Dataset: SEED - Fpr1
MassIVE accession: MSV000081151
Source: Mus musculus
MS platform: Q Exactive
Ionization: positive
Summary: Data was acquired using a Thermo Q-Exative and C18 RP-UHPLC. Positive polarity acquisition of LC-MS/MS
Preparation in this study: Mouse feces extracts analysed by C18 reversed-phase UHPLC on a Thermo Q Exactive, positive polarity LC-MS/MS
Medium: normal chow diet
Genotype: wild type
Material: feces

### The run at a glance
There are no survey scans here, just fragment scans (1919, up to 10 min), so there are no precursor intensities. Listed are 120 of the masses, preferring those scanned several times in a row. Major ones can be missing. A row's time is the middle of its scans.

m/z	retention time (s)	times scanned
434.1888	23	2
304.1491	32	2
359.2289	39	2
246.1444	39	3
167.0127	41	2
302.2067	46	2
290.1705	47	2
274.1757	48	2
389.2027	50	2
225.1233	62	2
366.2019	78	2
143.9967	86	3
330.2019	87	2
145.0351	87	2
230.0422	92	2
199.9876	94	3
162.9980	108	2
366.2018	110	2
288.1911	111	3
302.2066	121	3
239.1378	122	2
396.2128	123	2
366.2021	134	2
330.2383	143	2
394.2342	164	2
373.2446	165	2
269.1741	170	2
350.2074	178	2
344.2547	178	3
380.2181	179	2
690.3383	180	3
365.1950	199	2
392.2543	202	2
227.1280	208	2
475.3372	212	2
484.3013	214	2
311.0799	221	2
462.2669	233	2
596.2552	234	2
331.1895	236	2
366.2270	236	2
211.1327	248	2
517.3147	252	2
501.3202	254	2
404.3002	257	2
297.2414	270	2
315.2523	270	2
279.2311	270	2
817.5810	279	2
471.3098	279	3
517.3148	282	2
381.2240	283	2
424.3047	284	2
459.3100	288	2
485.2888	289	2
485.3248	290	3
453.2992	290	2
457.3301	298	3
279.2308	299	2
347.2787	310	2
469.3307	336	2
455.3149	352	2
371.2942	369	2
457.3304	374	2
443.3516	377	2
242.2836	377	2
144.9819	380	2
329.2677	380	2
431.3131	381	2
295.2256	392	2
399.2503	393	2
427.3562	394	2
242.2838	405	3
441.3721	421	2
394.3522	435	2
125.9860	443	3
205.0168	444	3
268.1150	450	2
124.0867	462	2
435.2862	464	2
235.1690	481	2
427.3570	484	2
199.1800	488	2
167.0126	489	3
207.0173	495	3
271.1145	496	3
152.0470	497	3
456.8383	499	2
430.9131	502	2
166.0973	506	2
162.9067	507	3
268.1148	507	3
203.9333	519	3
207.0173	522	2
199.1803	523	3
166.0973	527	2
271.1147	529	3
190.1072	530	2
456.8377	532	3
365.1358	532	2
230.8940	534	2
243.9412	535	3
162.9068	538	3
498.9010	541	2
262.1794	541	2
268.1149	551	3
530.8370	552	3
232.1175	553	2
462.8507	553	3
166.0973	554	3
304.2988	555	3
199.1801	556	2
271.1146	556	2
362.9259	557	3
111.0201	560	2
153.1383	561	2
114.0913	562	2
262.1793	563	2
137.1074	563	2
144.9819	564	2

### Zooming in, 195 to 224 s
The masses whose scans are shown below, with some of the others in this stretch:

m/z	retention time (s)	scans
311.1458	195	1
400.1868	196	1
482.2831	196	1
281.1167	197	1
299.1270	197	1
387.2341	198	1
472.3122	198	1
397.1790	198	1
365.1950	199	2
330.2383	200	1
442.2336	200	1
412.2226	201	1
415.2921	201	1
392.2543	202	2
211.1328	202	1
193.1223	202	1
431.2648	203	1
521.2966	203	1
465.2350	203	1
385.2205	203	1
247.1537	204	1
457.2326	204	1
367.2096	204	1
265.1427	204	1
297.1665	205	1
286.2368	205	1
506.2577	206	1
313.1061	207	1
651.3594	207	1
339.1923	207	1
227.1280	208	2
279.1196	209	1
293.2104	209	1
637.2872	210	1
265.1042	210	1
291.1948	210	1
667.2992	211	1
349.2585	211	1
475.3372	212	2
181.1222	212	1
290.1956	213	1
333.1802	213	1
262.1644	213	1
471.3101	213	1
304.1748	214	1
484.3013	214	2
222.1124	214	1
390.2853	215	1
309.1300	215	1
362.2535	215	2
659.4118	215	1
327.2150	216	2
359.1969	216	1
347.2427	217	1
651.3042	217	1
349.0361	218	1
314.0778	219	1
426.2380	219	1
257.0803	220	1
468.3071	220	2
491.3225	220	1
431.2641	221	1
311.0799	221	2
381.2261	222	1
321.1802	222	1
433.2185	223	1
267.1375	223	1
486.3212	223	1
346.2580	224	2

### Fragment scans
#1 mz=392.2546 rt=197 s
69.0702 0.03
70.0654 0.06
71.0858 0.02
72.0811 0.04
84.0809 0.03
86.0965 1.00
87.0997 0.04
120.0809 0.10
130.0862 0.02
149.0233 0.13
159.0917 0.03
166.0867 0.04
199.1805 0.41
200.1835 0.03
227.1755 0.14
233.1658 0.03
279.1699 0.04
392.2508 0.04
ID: Tentatively Leu-Leu-Phe, CC(C)CC(N)C(=O)NC(CC(C)C)C(=O)NC(Cc1ccccc1)C(=O)O or a related isomer (C21H33N3O4, [M+H]+).
Annotated peaks: 392.2508 = C21H34N3O4+ precursor; 227.1755 = C12H23N2O2+ loss of C9H11NO2; 199.1805 = C11H23N2O+ loss of C10H11NO3; 149.0233 = C8H5O3+; 120.0809 = C8H10N+; 86.0965 = C5H12N+; 72.0811 = C4H10N+; 70.0654 = C4H8N+
Possible structures for C21H33N3O4 [M+H]+ (probability): 0.21 Leu-Leu-Phe, CC(C)CC(N)C(=O)NC(CC(C)C)C(=O)NC(Cc1ccccc1)C(=O)O; 0.05 Ile-Leu-Phe, CCC(C)C(N)C(=O)NC(CC(C)C)C(=O)NC(Cc1ccccc1)C(=O)O; 0.05 Leu-Ile-Phe, CCC(C)C(NC(=O)C(N)CC(C)C)C(=O)NC(Cc1ccccc1)C(=O)O; 0.04 Ile-Ile-Phe, CCC(C)C(N)C(=O)NC(C(=O)NC(Cc1ccccc1)C(=O)O)C(C)CC; 0.65 none of these

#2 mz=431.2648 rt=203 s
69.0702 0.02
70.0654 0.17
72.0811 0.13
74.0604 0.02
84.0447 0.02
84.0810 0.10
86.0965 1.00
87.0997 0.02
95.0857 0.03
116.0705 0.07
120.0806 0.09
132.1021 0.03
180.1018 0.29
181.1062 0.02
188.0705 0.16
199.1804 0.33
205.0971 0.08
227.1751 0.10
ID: Ion C23H35N4O4+, likely [M+H]+ of C23H34N4O4; structure open. Class: Polypeptides.
Annotated peaks: 227.1751 = C12H23N2O2+; 205.0971 = C11H13N2O2+; 199.1804 = C11H23N2O+; 188.0705 = C11H10NO2+; 180.1018 = C10H14NO2+; 120.0806 = C8H10N+; 116.0705 = C5H10NO2+; 86.0965 = C5H12N+; 84.0810 = C5H10N+; 72.0811 = C4H10N+; 70.0654 = C4H8N+
Possible structures for C23H34N4O4 [M+H]+ (probability): 0.17 CC(C)CC(N)C(=O)NC(CC(C)C)C(=O)NC(Cc1c[nH]c2ccccc12)C(=O)O; 0.12 CCC(C)C(N)C(=O)NC(CC(C)C)C(=O)NC(Cc1c[nH]c2ccccc12)C(=O)O; 0.10 CCC(C)C(NC(=O)C(N)CC(C)C)C(=O)NC(Cc1c[nH]c2ccccc12)C(=O)O; 0.08 CCC(C)C(N)C(=O)NC(C(=O)NC(Cc1c[nH]c2ccccc12)C(=O)O)C(C)CC; 0.53 none of these

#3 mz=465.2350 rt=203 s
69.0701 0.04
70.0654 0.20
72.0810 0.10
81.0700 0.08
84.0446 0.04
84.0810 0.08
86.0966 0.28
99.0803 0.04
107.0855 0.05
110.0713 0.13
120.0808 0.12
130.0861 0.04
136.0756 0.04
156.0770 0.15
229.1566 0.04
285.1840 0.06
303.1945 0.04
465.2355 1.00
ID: By mass alone: 120.0808 C8H10N+, 107.0855 C8H11+, 86.0966 C5H12N+, 84.0810 C5H10N+, 84.0446 C4H6NO+, 81.0700 C6H9+, 72.0810 C4H10N+, 70.0654 C4H8N+, 69.0701 C5H9+. Possible markers: 120.0808 (phenylalanine immonium), 86.0966 (leucine or isoleucine immonium), 84.0810 (lysine or pipecolate immonium). Formula: undetermined. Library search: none.

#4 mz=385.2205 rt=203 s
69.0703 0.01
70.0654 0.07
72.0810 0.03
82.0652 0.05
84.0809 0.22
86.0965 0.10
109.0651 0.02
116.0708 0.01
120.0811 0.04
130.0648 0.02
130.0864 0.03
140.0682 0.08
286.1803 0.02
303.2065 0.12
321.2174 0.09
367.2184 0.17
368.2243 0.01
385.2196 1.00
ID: By mass alone: 130.0864 C6H12NO2+, 130.0648 C9H8N+, 120.0811 C8H10N+, 116.0708 C5H10NO2+, 109.0651 C7H9O+, 86.0965 C5H12N+, 84.0809 C5H10N+, 82.0652 C5H8N+, 72.0810 C4H10N+, 70.0654 C4H8N+, 69.0703 C5H9+. Possible markers: 120.0811 (phenylalanine immonium), 86.0965 (leucine or isoleucine immonium), 84.0809 (lysine or pipecolate immonium). Formula: undetermined. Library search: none.

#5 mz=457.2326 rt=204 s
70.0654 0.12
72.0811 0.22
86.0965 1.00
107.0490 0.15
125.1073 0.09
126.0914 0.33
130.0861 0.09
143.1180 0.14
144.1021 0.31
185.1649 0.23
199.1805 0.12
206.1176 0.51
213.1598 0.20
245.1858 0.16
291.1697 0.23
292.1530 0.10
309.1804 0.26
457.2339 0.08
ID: Tentative formulas, best first: C25H33N2O6+ 0.54. Under C25H33N2O6+: assigned ions: 309.1804 C16H25N2O4+, 292.1530 C16H22NO4+, 291.1697 C16H23N2O3+, 245.1858 C12H25N2O3+, 213.1598 C11H21N2O2+, 206.1176 C12H16NO2+, 199.1805 C11H23N2O+, 185.1649 C10H21N2O+, 144.1021 C7H14NO2+, 143.1180 C7H15N2O+, 130.0861 C6H12NO2+, 126.0914 C7H12NO+, 125.1073 C7H13N2+, 107.0490 C7H7O+, 86.0965 C5H12N+, 72.0811 C4H10N+, 70.0654 C4H8N+. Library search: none.

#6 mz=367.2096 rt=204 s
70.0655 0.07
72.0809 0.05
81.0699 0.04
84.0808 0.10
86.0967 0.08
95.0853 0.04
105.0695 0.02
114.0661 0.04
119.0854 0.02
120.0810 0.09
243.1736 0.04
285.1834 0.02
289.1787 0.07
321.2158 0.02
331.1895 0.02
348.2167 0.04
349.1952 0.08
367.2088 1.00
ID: Precursor loses 2 H2O to 331.1895. By mass alone: 120.0810 C8H10N+, 119.0854 C9H11+, 114.0661 C4H8N3O+, 105.0695 C8H9+, 95.0853 C7H11+, 86.0967 C5H12N+, 84.0808 C5H10N+, 81.0699 C6H9+, 72.0809 C4H10N+, 70.0655 C4H8N+. Possible markers: 120.0810 (phenylalanine immonium), 86.0967 (leucine or isoleucine immonium), 84.0808 (lysine or pipecolate immonium). Formula: undetermined. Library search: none.

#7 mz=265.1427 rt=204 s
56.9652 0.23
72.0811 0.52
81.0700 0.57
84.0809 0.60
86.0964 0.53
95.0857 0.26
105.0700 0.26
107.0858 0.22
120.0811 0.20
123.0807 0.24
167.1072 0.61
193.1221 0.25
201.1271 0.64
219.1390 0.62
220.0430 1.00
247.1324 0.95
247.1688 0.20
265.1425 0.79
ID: Precursor loses H2O to 247.1324, CH2O2 + H2O to 201.1271. By mass alone: 167.1072 C10H15O2+, 123.0807 C8H11O+, 120.0811 C8H10N+, 107.0858 C8H11+, 105.0700 C8H9+, 95.0857 C7H11+, 86.0964 C5H12N+, 84.0809 C5H10N+, 81.0700 C6H9+, 72.0811 C4H10N+. Possible markers: 120.0811 (phenylalanine immonium), 86.0964 (leucine or isoleucine immonium), 84.0809 (lysine or pipecolate immonium). Formula: undetermined. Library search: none.

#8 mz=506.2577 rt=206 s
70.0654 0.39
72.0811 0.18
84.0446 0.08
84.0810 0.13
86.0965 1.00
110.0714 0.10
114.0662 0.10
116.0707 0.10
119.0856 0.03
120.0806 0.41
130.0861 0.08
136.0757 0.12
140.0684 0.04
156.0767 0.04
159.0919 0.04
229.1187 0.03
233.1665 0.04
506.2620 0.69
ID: By mass alone: 136.0757 C8H10NO+, 120.0806 C8H10N+, 116.0707 C5H10NO2+, 86.0965 C5H12N+, 84.0810 C5H10N+, 84.0446 C4H6NO+, 72.0811 C4H10N+, 70.0654 C4H8N+. Possible markers: 120.0806 (phenylalanine immonium), 86.0965 (leucine or isoleucine immonium), 70.0654 (proline immonium). Formula: undetermined. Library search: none.

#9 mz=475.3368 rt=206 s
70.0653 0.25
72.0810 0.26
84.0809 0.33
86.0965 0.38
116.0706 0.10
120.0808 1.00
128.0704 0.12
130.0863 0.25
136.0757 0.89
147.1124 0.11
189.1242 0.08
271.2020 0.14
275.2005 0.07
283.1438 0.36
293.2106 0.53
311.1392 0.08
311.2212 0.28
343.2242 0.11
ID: By mass alone: 147.1124 C6H15N2O2+, 136.0757 C8H10NO+, 130.0863 C6H12NO2+, 120.0808 C8H10N+, 116.0706 C5H10NO2+, 86.0965 C5H12N+, 84.0809 C5H10N+, 72.0810 C4H10N+, 70.0653 C4H8N+. Possible markers: 136.0757 (tyrosine immonium), 120.0808 (phenylalanine immonium), 86.0965 (leucine or isoleucine immonium). Tentative formulas, best first: C24H47N2O7+ 0.21. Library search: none.

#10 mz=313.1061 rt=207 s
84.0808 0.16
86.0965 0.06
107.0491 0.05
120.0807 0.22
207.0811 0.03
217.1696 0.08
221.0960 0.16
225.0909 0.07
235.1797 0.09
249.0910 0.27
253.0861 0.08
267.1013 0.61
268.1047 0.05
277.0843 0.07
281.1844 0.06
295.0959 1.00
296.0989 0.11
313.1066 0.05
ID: Precursor loses H2O to 295.0959, CH2O2 to 267.1013, CH2O2 + H2O to 249.0910. By mass alone: 120.0807 C8H10N+, 86.0965 C5H12N+, 84.0808 C5H10N+. Possible markers: 120.0807 (phenylalanine immonium), 84.0808 (lysine or pipecolate immonium). Tentative formulas, best first: C10H21N2O7S+ 0.24. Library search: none.

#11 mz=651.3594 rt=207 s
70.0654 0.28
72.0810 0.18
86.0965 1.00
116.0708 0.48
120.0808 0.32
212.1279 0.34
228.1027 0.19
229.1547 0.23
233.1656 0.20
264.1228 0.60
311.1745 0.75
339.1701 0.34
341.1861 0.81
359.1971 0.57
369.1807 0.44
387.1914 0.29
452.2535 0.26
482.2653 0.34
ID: Ion formula probably C32H51N4O10+.
Annotated peaks: 482.2653 = C29H38O6+•; 387.1914 = C21H27N2O5+; 369.1807 = C21H25N2O4+; 359.1971 = C20H27N2O4+; 341.1861 = C20H25N2O3+; 339.1701 = C20H23N2O3+; 311.1745 = C19H23N2O2+; 264.1228 = C14H18NO4+; 233.1656 = C14H21N2O+; 229.1547 = C11H21N2O3+; 228.1027 = C14H14NO2+; 212.1279 = C11H18NO3+; 120.0808 = C8H10N+; 116.0708 = C5H10NO2+; 86.0965 = C5H12N+; 72.0810 = C4H10N+; 70.0654 = C4H8N+

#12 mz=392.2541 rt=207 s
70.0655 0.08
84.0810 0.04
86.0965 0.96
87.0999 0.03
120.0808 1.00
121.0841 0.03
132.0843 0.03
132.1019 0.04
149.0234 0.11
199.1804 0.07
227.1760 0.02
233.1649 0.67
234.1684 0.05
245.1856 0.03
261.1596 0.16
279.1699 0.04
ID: Ion C21H34N3O4+, likely [M+H]+ of C21H33N3O4; structure open.
Annotated peaks: 279.1699 = C15H23N2O3+ loss of C6H11NO; 261.1596 = C15H21N2O2+ loss of C6H13NO2; 233.1649 = C14H21N2O+ loss of C7H13NO3; 199.1804 = C11H23N2O+ loss of C10H11NO3; 149.0234 = C8H5O3+; 120.0808 = C8H10N+; 86.0965 = C5H12N+; 70.0655 = C4H8N+
Possible structures for C21H33N3O4 [M+H]+ (probability): 0.09 Ile-Phe-Ile, CCC(C)C(N)C(=O)NC(Cc1ccccc1)C(=O)NC(C(=O)O)C(C)CC; 0.07 Leu-Phe-Ile, CCC(C)C(NC(=O)C(Cc1ccccc1)NC(=O)C(N)CC(C)C)C(=O)O; 0.05 Leu-Phe-Leu, CC(C)CC(N)C(=O)NC(Cc1ccccc1)C(=O)NC(CC(C)C)C(=O)O; 0.03 Ile-Phe-Leu, CCC(C)C(N)C(=O)NC(Cc1ccccc1)C(=O)NC(CC(C)C)C(=O)O; 0.76 none of these

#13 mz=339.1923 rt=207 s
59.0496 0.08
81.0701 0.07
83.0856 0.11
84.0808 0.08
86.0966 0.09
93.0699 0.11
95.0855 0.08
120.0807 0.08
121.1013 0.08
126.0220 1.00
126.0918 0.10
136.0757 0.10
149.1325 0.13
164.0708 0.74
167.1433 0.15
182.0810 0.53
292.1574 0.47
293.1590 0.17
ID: The ion is C20H28NaO3+. Another ion of the same compound would help confirm this. Some main peaks are unassigned, so the spectrum may be mixed.

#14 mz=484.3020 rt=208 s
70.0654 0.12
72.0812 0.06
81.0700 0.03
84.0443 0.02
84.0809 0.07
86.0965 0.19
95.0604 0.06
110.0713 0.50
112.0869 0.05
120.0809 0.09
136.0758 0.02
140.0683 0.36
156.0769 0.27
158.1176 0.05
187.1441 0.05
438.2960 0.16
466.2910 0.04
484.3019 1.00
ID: Ion C24H42N3O7+, likely [M+H]+ of C24H41N3O7; structure open. A better scan would help confirm this.
Annotated peaks: 484.3019 = C24H42N3O7+ precursor; 466.2910 = C24H40N3O6+ loss of H2O; 438.2960 = C23H40N3O5+ loss of CH2O2; 187.1441 = C9H19N2O2+; 158.1176 = C8H16NO2+; 156.0769 = C6H10N3O2+; 120.0809 = C8H10N+; 112.0869 = C5H10N3+; 110.0713 = C5H8N3+; 95.0604 = C5H7N2+; 86.0965 = C5H12N+; 84.0809 = C5H10N+; 81.0700 = C6H9+; 72.0812 = C4H10N+; 70.0654 = C4H8N+

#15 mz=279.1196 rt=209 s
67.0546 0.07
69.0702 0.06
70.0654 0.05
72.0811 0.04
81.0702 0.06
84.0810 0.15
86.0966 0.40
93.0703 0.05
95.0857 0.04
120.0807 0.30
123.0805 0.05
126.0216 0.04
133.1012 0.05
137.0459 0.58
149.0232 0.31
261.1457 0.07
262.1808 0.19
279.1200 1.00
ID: By mass alone: 133.1012 C10H13+, 123.0805 C8H11O+, 120.0807 C8H10N+, 95.0857 C7H11+, 93.0703 C7H9+, 86.0966 C5H12N+, 84.0810 C5H10N+, 81.0702 C6H9+, 72.0811 C4H10N+, 70.0654 C4H8N+, 69.0702 C5H9+, 67.0546 C5H7+. Possible markers: 120.0807 (phenylalanine immonium), 86.0966 (leucine or isoleucine immonium), 84.0810 (lysine or pipecolate immonium). Formula: undetermined. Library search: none.

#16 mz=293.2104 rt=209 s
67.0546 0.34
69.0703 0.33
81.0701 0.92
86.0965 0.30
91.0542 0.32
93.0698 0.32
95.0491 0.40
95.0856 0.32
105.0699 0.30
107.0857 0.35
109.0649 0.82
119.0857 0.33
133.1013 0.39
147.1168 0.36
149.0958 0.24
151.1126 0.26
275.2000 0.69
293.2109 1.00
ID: Precursor loses H2O to 275.2000. By mass alone: 147.1168 C11H15+, 133.1013 C10H13+, 119.0857 C9H11+, 109.0649 C7H9O+, 107.0857 C8H11+, 105.0699 C8H9+, 95.0856 C7H11+, 95.0491 C6H7O+, 93.0698 C7H9+, 91.0542 C7H7+, 86.0965 C5H12N+, 81.0701 C6H9+, 69.0703 C5H9+, 67.0546 C5H7+. Possible markers: 91.0542 (benzyl or tropylium), 86.0965 (leucine or isoleucine immonium). Formula: undetermined. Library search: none.

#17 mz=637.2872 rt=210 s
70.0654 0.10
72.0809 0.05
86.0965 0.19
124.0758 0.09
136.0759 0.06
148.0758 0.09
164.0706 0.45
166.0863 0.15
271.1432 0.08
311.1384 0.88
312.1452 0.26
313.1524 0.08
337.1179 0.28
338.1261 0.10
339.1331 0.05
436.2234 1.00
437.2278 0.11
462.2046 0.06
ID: Ion C33H41N4O9+, likely [M+H]+ of C33H40N4O9; structure open.
Annotated peaks: 436.2234 = C25H30N3O4+; 339.1331 = C19H19N2O4+; 337.1179 = C19H17N2O4+; 312.1452 = C15H22NO6+; 311.1384 = C18H19N2O3+; 271.1432 = C16H19N2O2+; 166.0863 = C9H12NO2+; 164.0706 = C9H10NO2+; 148.0758 = C9H10NO+; 136.0759 = C8H10NO+; 124.0758 = C7H10NO+; 86.0965 = C5H12N+; 72.0809 = C4H10N+; 70.0654 = C4H8N+

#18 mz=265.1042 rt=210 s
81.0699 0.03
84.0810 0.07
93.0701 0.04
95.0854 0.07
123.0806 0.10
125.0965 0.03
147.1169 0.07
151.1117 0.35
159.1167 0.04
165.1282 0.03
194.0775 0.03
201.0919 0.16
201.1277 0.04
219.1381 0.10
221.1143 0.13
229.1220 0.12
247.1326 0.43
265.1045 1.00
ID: Precursor loses CO2 to 221.1143. By mass alone: 165.1282 C11H17O+, 151.1117 C10H15O+, 125.0965 C8H13O+, 123.0806 C8H11O+, 95.0854 C7H11+, 93.0701 C7H9+, 81.0699 C6H9+. Formula: undetermined. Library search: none.

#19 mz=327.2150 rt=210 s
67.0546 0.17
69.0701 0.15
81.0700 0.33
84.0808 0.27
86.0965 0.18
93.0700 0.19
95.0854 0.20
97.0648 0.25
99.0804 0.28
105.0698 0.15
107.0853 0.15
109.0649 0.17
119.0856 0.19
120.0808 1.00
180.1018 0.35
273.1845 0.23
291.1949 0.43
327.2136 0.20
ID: Precursor loses 2 H2O to 291.1949, 3 H2O to 273.1845. By mass alone: 120.0808 C8H10N+, 119.0856 C9H11+, 109.0649 C7H9O+, 107.0853 C8H11+, 105.0698 C8H9+, 99.0804 C6H11O+, 97.0648 C6H9O+, 95.0854 C7H11+, 93.0700 C7H9+, 86.0965 C5H12N+, 84.0808 C5H10N+, 81.0700 C6H9+, 69.0701 C5H9+, 67.0546 C5H7+. Possible markers: 120.0808 (phenylalanine immonium), 86.0965 (leucine or isoleucine immonium), 84.0808 (lysine or pipecolate immonium). Formula: undetermined. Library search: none.

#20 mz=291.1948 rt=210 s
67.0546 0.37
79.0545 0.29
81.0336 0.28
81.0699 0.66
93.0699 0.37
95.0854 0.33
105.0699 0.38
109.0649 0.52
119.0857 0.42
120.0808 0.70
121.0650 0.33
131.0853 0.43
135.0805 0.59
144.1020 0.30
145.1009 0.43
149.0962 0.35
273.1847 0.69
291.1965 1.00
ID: Precursor loses H2O to 273.1847. By mass alone: 149.0962 C10H13O+, 145.1009 C11H13+, 135.0805 C9H11O+, 131.0853 C10H11+, 121.0650 C8H9O+, 119.0857 C9H11+, 109.0649 C7H9O+, 105.0699 C8H9+, 95.0854 C7H11+, 93.0699 C7H9+, 81.0699 C6H9+, 81.0336 C5H5O+, 79.0545 C6H7+, 67.0546 C5H7+. Formula: undetermined. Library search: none.

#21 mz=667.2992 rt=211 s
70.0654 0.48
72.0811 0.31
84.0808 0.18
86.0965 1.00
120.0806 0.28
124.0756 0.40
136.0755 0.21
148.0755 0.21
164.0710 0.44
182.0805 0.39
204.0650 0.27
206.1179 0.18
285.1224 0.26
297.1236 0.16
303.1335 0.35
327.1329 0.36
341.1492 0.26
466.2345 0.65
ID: By mass alone: 124.0756 C7H10NO+, 120.0806 C8H10N+, 86.0965 C5H12N+, 84.0808 C5H10N+, 72.0811 C4H10N+, 70.0654 C4H8N+. Possible markers: 120.0806 (phenylalanine immonium), 86.0965 (leucine or isoleucine immonium), 84.0808 (lysine or pipecolate immonium). Formula: undetermined. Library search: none.

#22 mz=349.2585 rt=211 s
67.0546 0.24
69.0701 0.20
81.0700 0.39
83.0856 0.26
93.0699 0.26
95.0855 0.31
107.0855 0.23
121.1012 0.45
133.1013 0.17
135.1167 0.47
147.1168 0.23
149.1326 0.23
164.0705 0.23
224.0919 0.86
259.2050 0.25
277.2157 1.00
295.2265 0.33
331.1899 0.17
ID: Precursor loses 3 H2O to 295.2265. By mass alone: 149.1326 C11H17+, 147.1168 C11H15+, 135.1167 C10H15+, 133.1013 C10H13+, 121.1012 C9H13+, 107.0855 C8H11+, 95.0855 C7H11+, 93.0699 C7H9+, 83.0856 C6H11+, 81.0700 C6H9+, 69.0701 C5H9+, 67.0546 C5H7+. Formula: undetermined. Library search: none.

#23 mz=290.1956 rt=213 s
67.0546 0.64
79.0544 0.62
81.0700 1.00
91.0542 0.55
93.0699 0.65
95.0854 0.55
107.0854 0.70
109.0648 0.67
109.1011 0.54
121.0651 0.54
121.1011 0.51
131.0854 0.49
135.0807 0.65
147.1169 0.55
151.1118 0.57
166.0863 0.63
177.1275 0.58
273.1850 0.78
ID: By mass alone: 147.1169 C11H15+, 109.1011 C8H13+, 95.0854 C7H11+, 93.0699 C7H9+, 91.0542 C7H7+, 81.0700 C6H9+, 79.0544 C6H7+, 67.0546 C5H7+. Possible markers: 91.0542 (benzyl or tropylium). Formula: undetermined. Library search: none.

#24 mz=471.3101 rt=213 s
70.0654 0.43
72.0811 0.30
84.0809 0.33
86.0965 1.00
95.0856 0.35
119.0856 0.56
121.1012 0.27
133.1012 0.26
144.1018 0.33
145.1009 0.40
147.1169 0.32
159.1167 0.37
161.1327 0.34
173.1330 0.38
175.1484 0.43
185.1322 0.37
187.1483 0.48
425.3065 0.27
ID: Precursor loses CH2O2 to 425.3065. By mass alone: 173.1330 C13H17+, 161.1327 C12H17+, 159.1167 C12H15+, 147.1169 C11H15+, 145.1009 C11H13+, 144.1018 C7H14NO2+, 133.1012 C10H13+, 121.1012 C9H13+, 119.0856 C9H11+, 95.0856 C7H11+, 86.0965 C5H12N+, 84.0809 C5H10N+, 72.0811 C4H10N+, 70.0654 C4H8N+. Possible markers: 86.0965 (leucine or isoleucine immonium), 84.0809 (lysine or pipecolate immonium), 70.0654 (proline immonium). Formula: undetermined. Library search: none.

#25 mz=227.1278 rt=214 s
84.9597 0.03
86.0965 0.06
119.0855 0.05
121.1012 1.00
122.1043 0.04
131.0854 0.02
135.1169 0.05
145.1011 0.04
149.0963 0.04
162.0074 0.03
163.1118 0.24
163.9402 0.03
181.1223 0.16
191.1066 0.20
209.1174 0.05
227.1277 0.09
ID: The ion is C12H19O4+. May be an in-source fragment.
Annotated peaks: 227.1277 = C12H19O4+ precursor; 209.1174 = C12H17O3+ loss of H2O; 191.1066 = C12H15O2+ loss of 2 H2O; 181.1223 = C11H17O2+ loss of CH2O2; 163.1118 = C11H15O+ loss of CH2O2 + H2O; 135.1169 = C10H15+ loss of C2H4O4; 121.1012 = C9H13+ loss of C3H6O4; 119.0855 = C9H11+ loss of C3H8O4

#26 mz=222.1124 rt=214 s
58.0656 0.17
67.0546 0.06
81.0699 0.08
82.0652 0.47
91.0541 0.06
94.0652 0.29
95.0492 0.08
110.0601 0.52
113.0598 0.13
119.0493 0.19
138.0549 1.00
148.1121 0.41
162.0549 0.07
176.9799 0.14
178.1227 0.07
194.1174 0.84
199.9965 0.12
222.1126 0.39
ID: Ion C12H16NO3+, likely [M+H]+ of C12H15NO3; structure open.
Annotated peaks: 222.1126 = C12H16NO3+ precursor; 194.1174 = C11H16NO2+ loss of CO; 178.1227 = C11H16NO+ loss of CO2; 162.0549 = C9H8NO2+ loss of C3H8O; 148.1121 = C10H14N+ loss of C2H2O3; 138.0549 = C7H8NO2+ loss of C5H8O; 119.0493 = C8H7O+ loss of C4H9NO2; 113.0598 = C6H9O2+ loss of C6H7NO; 110.0601 = C6H8NO+ loss of C6H8O2; 95.0492 = C6H7O+ loss of C6H9NO2; 94.0652 = C6H8N+ loss of C6H8O3; 91.0541 = C7H7+ loss of C5H9NO3; 82.0652 = C5H8N+ loss of C7H8O3; 81.0699 = C6H9+ loss of C6H7NO3; 67.0546 = C5H7+ loss of C7H9NO3; 58.0656 = C3H8N+ loss of C9H8O3
Possible structures for C12H15NO3 [M+H]+ (probability): 0.42 CCC(C)C1C(=O)OCc2ccc(C=O)n21; 0.03 Cc1ccc(C=O)n1C1C(=O)OC(C)C1C (in silico); 0.55 none of these

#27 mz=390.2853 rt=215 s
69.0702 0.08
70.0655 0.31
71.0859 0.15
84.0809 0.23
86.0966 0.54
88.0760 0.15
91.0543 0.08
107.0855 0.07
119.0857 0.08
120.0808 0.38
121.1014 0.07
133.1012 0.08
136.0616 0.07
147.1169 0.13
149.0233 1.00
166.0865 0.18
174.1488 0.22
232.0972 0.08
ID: Ion formula probably C20H40NO6+. Another ion of the same compound would help confirm this.
Annotated peaks: 174.1488 = C9H20NO2+; 166.0865 = C9H12NO2+; 149.0233 = C8H5O3+; 147.1169 = C11H15+; 133.1012 = C10H13+; 121.1014 = C9H13+; 120.0808 = C8H10N+; 119.0857 = C9H11+; 107.0855 = C8H11+; 91.0543 = C7H7+; 88.0760 = C4H10NO+; 86.0966 = C5H12N+; 84.0809 = C5H10N+; 71.0859 = C5H11+; 70.0655 = C4H8N+; 69.0702 = C5H9+

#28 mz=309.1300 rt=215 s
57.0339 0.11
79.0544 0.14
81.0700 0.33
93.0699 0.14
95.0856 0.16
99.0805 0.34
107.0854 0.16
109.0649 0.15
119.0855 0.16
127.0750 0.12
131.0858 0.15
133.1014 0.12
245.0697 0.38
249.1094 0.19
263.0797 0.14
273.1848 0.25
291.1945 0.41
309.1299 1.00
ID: Precursor loses C2H4O2 to 249.1094. By mass alone: 133.1014 C10H13+, 131.0858 C10H11+, 119.0855 C9H11+, 109.0649 C7H9O+, 107.0854 C8H11+, 99.0805 C6H11O+, 95.0856 C7H11+, 93.0699 C7H9+, 81.0700 C6H9+, 79.0544 C6H7+, 57.0339 C3H5O+. Formula: undetermined. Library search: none.

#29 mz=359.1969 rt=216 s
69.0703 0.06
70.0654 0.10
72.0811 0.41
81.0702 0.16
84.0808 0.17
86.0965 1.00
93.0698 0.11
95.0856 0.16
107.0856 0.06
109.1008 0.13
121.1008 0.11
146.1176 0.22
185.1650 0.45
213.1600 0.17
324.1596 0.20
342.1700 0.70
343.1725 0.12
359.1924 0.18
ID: Ion formula probably C20H27N2O4+. A better scan would help confirm this.
Annotated peaks: 359.1924 = C20H27N2O4+ precursor; 342.1700 = C20H24NO4+ loss of NH3; 324.1596 = C20H22NO3+ loss of H2O + NH3; 213.1600 = C11H21N2O2+ loss of C9H6O2; 185.1650 = C10H21N2O+ loss of C10H6O3; 146.1176 = C7H16NO2+; 121.1008 = C9H13+; 109.1008 = C8H13+; 107.0856 = C8H11+; 95.0856 = C7H11+; 93.0698 = C7H9+; 86.0965 = C5H12N+; 84.0808 = C5H10N+; 81.0702 = C6H9+; 72.0811 = C4H10N+; 70.0654 = C4H8N+; 69.0703 = C5H9+
Possible structures for C20H26N2O4 [M+H]+ (probability): 0.14 O=C(O)CCCCCCCC1NC(C(=O)O)Cc2c1[nH]c1ccccc21 (in silico); 0.86 none of these

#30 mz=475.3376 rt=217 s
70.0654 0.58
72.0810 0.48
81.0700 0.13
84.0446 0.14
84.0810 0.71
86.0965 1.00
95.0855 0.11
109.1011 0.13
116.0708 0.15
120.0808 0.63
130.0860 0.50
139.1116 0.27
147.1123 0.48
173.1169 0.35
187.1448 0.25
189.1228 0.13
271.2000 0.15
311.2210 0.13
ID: By mass alone: 147.1123 C6H15N2O2+, 120.0808 C8H10N+, 116.0708 C5H10NO2+, 109.1011 C8H13+, 95.0855 C7H11+, 86.0965 C5H12N+, 84.0810 C5H10N+, 84.0446 C4H6NO+, 81.0700 C6H9+, 72.0810 C4H10N+, 70.0654 C4H8N+. Possible markers: 120.0808 (phenylalanine immonium), 86.0965 (leucine or isoleucine immonium), 84.0810 (lysine or pipecolate immonium). Tentative formulas, best first: C24H47N2O7+ 0.39. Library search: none.

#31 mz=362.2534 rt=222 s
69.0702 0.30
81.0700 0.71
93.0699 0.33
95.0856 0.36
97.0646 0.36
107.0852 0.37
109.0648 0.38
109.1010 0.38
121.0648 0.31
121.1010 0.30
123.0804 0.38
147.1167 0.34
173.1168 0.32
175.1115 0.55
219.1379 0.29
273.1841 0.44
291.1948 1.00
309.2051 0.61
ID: The ion is C18H36NO6+.
Annotated peaks: 309.2051 = C18H29O4+ loss of 2 H2O + NH3; 291.1948 = C18H27O3+; 273.1841 = C18H25O2+; 175.1115 = C12H15O+; 173.1168 = C9H17O3+ loss of C9H19NO3; 147.1167 = C11H15+; 123.0804 = C8H11O+; 121.1010 = C9H13+; 121.0648 = C8H9O+; 109.1010 = C8H13+; 109.0648 = C7H9O+; 107.0852 = C8H11+; 97.0646 = C6H9O+; 95.0856 = C7H11+; 93.0699 = C7H9+; 81.0700 = C6H9+; 69.0702 = C5H9+

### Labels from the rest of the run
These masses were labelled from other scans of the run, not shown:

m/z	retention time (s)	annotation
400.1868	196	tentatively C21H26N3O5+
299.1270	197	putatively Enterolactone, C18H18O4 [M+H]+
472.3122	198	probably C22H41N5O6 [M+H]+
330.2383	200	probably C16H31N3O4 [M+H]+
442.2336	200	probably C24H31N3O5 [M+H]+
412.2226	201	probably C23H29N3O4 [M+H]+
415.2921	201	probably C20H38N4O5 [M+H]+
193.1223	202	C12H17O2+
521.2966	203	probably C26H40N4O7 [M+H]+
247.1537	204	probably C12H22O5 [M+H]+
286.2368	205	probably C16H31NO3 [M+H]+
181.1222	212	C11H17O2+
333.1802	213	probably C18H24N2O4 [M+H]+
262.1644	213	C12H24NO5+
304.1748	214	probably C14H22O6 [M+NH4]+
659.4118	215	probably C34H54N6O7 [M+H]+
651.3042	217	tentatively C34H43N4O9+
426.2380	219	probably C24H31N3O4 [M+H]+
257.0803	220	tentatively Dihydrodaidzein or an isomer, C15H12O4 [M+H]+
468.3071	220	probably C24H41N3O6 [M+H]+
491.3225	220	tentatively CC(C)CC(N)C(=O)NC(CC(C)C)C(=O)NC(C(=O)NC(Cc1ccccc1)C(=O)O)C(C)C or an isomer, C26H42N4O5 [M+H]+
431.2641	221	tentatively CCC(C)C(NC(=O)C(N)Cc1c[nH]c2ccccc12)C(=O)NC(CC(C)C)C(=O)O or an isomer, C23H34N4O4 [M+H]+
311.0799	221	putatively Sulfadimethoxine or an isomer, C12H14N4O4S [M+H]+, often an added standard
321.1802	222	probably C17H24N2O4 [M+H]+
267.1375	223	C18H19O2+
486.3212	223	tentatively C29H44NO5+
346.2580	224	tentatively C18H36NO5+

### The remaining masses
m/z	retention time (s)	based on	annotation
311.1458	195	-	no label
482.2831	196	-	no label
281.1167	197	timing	probably [M+H-H2O]+ of the molecule that gives 299.1270 (putatively Enterolactone)
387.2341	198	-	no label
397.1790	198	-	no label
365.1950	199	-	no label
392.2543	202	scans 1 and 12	tentatively Leu-Leu-Phe or an isomer, C21H33N3O4 [M+H]+
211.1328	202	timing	probably [M+H-2H2O]+ of the molecule that gives 247.1537 (C12H22O5)
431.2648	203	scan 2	probably C23H34N4O4 [M+H]+
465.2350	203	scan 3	no label
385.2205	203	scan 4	no label
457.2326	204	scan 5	no label
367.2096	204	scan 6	no label
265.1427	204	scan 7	no label
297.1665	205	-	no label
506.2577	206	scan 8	no label
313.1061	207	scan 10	no label
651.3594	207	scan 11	tentatively C32H51N4O10+
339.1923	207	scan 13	probably C20H28NaO3+ (the spectrum may be mixed)
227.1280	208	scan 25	C12H19O4+
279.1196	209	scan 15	no label
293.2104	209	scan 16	no label
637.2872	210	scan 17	probably C33H40N4O9 [M+H]+
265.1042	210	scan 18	no label
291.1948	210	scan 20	no label
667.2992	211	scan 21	no label
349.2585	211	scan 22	no label
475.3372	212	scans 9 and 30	no label
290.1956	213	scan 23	no label
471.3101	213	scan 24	no label
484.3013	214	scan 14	probably C24H41N3O7 [M+H]+
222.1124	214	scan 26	probably C12H15NO3 [M+H]+
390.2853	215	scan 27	tentatively C20H40NO6+
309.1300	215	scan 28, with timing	probably [M+Na]+ of the molecule that gives 304.1748 (C14H22O6)
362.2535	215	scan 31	C18H36NO6+
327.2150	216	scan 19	no label
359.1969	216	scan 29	tentatively C20H27N2O4+
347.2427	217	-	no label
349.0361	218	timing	probably [M+K]+ of the molecule that gives 311.0799 (putatively Sulfadimethoxine or an isomer), often an added standard
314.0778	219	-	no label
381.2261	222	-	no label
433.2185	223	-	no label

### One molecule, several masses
- At 197 s, 2 masses probably come from one molecule, putatively Enterolactone (C18H18O4): 299.1270 [M+H]+ and 281.1167 [M+H-H2O]+.
- At 204 s, 2 masses probably come from one molecule, C12H22O5: 247.1537 [M+H]+ and 211.1328 [M+H-2H2O]+.
- At 214 s, 2 masses probably come from one molecule, C14H22O6: 304.1748 [M+NH4]+ and 309.1300 [M+Na]+.
- At 221 s, 2 masses probably come from one molecule, putatively Sulfadimethoxine or an isomer (C12H14N4O4S), often an added standard: 311.0799 [M+H]+ and 349.0361 [M+K]+.